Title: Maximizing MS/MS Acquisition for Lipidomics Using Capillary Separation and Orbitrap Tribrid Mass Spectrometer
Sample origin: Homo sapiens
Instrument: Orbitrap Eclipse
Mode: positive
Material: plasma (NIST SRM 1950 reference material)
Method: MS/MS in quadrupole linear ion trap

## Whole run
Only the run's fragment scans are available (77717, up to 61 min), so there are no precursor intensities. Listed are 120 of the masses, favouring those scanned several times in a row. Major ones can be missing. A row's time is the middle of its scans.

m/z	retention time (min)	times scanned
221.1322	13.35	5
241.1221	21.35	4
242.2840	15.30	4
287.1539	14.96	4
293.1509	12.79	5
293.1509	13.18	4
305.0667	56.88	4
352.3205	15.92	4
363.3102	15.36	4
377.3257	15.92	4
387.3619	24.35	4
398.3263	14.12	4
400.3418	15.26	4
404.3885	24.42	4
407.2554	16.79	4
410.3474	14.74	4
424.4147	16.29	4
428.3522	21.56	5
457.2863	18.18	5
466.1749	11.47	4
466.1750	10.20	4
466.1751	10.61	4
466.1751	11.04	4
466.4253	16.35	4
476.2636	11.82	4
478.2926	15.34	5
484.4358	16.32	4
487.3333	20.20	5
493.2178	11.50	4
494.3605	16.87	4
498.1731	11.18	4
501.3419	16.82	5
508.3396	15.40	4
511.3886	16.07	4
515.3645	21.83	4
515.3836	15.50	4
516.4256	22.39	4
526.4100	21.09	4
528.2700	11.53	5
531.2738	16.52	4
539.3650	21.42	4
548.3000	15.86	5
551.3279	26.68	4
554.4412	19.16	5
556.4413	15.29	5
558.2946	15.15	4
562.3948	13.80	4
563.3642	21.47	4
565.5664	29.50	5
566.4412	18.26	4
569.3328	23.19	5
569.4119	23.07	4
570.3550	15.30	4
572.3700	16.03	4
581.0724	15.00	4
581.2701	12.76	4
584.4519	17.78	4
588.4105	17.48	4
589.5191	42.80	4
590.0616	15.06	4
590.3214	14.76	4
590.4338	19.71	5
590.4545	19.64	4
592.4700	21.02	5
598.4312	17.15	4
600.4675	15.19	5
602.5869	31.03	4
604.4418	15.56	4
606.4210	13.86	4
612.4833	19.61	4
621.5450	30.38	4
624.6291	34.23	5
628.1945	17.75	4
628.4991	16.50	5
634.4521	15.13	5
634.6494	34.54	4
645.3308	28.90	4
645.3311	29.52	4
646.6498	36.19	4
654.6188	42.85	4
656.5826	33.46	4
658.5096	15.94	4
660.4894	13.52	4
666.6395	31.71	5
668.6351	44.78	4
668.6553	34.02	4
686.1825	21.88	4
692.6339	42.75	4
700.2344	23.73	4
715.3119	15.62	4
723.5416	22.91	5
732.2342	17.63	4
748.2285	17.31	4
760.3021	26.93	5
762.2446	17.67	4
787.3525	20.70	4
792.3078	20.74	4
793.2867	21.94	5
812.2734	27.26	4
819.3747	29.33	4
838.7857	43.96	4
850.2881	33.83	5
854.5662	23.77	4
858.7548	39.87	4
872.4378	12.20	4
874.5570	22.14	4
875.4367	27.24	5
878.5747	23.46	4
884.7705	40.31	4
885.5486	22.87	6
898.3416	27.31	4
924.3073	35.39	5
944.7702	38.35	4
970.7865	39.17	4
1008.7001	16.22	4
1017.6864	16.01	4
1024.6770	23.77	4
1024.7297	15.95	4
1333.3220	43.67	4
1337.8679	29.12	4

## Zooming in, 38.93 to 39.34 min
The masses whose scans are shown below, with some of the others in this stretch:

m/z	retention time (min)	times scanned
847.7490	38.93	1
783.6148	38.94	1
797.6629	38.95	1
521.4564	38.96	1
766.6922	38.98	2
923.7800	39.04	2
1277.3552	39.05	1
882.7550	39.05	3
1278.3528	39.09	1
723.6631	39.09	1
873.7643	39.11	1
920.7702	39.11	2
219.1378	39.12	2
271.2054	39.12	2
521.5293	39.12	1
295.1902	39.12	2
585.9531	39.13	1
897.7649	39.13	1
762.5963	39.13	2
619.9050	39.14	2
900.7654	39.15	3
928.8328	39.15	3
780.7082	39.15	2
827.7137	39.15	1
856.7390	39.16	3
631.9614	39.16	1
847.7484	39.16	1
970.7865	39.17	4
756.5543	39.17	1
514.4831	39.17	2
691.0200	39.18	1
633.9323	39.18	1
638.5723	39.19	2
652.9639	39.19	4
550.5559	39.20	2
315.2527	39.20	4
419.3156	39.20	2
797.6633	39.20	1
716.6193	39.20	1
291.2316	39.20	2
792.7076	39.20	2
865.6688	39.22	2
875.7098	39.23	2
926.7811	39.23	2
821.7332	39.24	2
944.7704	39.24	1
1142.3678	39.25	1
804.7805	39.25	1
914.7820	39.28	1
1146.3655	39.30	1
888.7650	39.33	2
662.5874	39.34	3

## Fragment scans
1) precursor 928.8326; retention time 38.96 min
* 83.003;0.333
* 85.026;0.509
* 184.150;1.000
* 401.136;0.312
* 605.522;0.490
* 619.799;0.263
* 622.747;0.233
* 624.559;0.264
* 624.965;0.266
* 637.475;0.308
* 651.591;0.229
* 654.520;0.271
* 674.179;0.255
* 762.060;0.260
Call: Tentative composition C59H110NO6+.

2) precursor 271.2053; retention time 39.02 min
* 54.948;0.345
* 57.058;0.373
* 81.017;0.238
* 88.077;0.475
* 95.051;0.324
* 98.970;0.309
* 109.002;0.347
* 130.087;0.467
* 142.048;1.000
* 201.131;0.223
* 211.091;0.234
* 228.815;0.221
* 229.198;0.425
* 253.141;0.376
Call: No formula scored well. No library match.

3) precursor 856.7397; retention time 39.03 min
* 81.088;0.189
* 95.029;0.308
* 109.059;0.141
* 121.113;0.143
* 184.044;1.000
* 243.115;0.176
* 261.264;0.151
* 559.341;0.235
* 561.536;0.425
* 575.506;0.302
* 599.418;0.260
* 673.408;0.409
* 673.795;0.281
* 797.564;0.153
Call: Tentative composition C54H98NO6+. Much of the strong signal is not assigned to this ion.

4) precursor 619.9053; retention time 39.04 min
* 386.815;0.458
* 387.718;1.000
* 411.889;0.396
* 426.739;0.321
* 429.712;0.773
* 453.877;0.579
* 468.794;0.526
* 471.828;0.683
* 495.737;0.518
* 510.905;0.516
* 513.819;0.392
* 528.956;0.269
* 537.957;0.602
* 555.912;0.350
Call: Likely inorganic or metal-containing ion.

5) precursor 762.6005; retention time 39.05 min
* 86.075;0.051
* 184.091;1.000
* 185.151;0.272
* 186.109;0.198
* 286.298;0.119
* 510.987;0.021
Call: Tentative composition C42H85NO8P+. A better scan would help confirm this. Much of the strong signal is not assigned to this ion.

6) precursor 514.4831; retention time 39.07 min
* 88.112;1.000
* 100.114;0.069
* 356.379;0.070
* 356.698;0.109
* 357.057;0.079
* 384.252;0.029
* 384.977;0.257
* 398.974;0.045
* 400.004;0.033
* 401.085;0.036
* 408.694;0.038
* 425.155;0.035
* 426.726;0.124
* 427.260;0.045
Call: Tentative composition C31H64NO4+.

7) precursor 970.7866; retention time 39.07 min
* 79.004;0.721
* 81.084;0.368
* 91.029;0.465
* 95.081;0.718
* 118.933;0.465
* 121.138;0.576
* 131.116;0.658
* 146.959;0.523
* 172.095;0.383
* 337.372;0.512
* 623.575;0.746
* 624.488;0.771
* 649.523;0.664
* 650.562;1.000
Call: Tentative composition C63H104NO6+.

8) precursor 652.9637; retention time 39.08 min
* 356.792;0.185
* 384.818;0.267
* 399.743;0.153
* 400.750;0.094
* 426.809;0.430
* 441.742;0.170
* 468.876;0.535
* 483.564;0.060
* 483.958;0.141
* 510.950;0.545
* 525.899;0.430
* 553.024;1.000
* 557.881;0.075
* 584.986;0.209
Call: Likely inorganic or metal-containing ion.

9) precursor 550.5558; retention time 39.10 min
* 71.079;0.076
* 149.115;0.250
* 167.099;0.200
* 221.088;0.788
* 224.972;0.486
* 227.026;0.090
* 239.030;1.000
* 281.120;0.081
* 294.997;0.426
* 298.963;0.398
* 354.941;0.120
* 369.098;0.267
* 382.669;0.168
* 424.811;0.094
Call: Tentative composition C36H72NO2+. This ion alone may not settle the call. Much of the strong signal is not assigned to this ion.

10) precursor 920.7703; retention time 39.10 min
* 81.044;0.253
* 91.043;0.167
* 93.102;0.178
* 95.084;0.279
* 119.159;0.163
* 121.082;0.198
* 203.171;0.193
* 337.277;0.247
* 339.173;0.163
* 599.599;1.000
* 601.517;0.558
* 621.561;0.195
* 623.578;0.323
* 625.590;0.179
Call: The ion is C59H102NO6+.

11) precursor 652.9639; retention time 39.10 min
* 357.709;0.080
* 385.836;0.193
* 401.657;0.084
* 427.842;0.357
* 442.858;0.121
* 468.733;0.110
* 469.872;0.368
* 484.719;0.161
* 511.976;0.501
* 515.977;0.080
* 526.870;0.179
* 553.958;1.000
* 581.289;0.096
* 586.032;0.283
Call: Likely inorganic or metal-containing ion.

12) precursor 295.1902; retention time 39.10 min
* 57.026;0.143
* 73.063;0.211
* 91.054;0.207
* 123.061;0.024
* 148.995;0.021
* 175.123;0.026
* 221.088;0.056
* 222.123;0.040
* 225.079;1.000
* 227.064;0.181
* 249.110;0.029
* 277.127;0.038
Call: Likely siloxane background ion. A better scan would help confirm this.

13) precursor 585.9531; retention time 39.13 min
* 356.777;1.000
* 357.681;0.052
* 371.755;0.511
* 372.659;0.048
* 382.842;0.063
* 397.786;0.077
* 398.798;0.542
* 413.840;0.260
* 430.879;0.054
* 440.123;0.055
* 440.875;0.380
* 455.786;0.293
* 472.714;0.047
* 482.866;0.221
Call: Likely inorganic or metal-containing ion.

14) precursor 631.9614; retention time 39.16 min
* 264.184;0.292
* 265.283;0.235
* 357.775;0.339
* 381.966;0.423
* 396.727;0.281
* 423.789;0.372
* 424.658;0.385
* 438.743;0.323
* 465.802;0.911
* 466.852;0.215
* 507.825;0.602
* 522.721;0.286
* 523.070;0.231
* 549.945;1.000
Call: Likely inorganic or metal-containing ion.

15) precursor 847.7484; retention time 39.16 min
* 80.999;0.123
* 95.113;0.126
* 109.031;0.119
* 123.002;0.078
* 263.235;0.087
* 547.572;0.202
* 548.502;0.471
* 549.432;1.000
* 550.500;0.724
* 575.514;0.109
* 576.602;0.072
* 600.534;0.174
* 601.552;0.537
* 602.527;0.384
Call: Tentative composition C52H99N2O6+. This ion alone may not settle the call.

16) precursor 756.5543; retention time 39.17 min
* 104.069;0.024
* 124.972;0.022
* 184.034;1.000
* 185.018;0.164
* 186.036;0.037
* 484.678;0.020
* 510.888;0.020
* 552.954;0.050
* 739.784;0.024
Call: Tentative composition C40H80NNaO8P+. This ion alone may not settle the call.

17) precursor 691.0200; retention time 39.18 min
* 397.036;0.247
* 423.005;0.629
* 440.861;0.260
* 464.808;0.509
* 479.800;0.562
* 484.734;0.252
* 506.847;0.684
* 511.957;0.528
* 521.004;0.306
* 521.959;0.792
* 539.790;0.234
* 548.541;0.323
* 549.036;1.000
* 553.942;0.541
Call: Likely inorganic or metal-containing ion.

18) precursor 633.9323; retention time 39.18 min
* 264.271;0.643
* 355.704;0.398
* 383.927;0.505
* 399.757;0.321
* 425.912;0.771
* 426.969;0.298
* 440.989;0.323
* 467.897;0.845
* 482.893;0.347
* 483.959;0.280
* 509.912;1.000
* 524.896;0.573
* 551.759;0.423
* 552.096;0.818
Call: Likely inorganic or metal-containing ion.

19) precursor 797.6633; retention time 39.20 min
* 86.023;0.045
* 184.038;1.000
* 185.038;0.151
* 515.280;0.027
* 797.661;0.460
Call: Tentative composition C49H90NaO6+. This ion alone may not settle the call.

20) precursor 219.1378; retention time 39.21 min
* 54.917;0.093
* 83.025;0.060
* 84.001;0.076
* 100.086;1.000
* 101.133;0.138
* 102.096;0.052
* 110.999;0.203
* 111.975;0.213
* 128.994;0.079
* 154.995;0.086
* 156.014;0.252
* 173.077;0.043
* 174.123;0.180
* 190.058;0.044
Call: No formula scored well. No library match.

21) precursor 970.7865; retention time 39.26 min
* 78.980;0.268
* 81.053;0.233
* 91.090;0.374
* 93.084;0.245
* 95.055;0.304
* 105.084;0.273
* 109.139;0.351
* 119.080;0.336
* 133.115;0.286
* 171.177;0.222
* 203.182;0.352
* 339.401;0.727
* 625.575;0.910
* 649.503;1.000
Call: The ion is C63H104NO6+.

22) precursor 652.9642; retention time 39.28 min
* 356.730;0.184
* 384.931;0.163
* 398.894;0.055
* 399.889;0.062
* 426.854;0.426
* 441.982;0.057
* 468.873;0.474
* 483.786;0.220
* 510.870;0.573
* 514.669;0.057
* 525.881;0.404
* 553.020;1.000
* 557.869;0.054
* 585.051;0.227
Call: Likely inorganic or metal-containing ion.

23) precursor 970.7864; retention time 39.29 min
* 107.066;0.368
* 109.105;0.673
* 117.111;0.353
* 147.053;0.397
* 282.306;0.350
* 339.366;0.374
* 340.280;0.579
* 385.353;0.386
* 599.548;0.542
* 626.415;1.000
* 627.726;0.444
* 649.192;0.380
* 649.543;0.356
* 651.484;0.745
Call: Tentative composition C63H104NO6+. Much of the strong signal is not assigned to this ion.

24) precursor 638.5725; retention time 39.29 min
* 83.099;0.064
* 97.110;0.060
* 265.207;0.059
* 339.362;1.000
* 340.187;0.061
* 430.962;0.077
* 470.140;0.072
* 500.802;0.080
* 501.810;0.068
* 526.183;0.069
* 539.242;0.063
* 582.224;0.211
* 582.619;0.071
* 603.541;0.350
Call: Tentative composition C39H76NO5+.
Annotated peaks: 339.362 C23H47O+

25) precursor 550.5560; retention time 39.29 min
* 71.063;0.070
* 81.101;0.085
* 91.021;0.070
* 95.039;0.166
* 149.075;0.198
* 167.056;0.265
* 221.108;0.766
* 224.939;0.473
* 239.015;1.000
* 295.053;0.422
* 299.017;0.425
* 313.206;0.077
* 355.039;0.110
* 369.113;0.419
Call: No formula scored well. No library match.

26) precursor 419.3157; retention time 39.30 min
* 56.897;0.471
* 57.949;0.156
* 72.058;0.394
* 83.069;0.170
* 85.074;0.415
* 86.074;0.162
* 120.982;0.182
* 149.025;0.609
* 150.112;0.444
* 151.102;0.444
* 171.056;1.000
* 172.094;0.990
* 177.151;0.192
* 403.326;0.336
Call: No formula scored well. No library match.

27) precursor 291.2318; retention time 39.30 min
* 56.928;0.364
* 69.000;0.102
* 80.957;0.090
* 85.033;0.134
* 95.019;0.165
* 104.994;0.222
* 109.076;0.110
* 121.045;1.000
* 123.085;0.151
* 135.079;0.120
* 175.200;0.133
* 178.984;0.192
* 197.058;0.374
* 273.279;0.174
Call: Tentative composition C19H31O2+. Much of the strong signal is not assigned to this ion.

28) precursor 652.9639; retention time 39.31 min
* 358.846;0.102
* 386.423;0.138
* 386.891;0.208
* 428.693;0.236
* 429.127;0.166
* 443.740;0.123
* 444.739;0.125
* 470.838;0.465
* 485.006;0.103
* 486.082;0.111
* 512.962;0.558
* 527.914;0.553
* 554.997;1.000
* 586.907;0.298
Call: Likely inorganic or metal-containing ion.

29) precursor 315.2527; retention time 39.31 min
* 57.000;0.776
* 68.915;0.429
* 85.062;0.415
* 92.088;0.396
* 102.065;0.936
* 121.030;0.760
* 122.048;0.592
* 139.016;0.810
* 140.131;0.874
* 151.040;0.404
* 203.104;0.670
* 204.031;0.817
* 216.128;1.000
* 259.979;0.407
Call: Tentative composition C18H35O4+. A better scan would help confirm this. Much of the strong signal is not assigned to this ion.

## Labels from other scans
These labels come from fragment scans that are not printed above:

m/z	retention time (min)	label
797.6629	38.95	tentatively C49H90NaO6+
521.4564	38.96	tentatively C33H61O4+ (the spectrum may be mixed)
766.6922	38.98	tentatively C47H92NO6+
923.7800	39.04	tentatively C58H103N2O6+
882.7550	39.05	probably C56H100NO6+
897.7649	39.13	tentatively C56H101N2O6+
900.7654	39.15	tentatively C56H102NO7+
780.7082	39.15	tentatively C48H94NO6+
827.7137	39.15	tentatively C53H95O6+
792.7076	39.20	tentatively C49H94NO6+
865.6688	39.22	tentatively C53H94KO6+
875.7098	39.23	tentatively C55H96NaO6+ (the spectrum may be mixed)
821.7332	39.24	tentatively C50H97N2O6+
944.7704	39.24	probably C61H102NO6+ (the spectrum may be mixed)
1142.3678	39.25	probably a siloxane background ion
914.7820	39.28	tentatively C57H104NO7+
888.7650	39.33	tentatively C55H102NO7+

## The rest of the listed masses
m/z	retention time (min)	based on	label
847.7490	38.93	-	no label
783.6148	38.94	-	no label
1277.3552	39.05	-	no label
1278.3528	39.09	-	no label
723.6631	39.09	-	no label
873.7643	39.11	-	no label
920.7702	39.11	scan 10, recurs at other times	probably C59H102NO6+ (perhaps background, or a peak's tail)
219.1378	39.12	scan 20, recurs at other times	no label (perhaps background, or a peak's tail)
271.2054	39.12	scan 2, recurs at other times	no label (perhaps background, or a peak's tail)
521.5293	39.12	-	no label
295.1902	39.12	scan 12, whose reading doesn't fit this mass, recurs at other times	no label (perhaps background, or a peak's tail)
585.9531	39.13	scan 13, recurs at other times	probably an inorganic or metal-containing ion (perhaps background, or a peak's tail)
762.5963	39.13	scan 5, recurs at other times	tentatively C42H85NO8P+ (the spectrum may be mixed) (perhaps background, or a peak's tail)
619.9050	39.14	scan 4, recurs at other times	probably an inorganic or metal-containing ion (perhaps background, or a peak's tail)
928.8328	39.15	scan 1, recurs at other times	tentatively C59H110NO6+ (perhaps background, or a peak's tail)
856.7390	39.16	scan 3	tentatively C54H98NO6+ (the spectrum may be mixed)
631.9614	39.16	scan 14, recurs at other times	probably an inorganic or metal-containing ion (perhaps background, or a peak's tail)
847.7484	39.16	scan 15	tentatively C52H99N2O6+
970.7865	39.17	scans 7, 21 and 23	tentatively C63H104NO6+
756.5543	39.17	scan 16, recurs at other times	tentatively C40H80NNaO8P+ (perhaps background, or a peak's tail)
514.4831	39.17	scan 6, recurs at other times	tentatively C31H64NO4+ (perhaps background, or a peak's tail)
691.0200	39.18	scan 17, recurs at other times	probably an inorganic or metal-containing ion (perhaps background, or a peak's tail)
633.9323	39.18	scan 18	probably an inorganic or metal-containing ion
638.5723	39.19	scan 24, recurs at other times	tentatively C39H76NO5+ (perhaps background, or a peak's tail)
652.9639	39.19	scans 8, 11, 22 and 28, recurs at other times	probably an inorganic or metal-containing ion (perhaps background, or a peak's tail)
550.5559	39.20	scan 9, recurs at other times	tentatively C36H72NO2+ (the spectrum may be mixed) (perhaps background, or a peak's tail)
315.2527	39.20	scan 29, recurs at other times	tentatively C18H35O4+ (the spectrum may be mixed) (perhaps background, or a peak's tail)
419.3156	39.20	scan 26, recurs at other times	no label (perhaps background, or a peak's tail)
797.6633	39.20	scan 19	tentatively C49H90NaO6+
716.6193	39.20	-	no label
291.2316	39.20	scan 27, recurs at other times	tentatively C19H31O2+ (the spectrum may be mixed) (perhaps background, or a peak's tail)
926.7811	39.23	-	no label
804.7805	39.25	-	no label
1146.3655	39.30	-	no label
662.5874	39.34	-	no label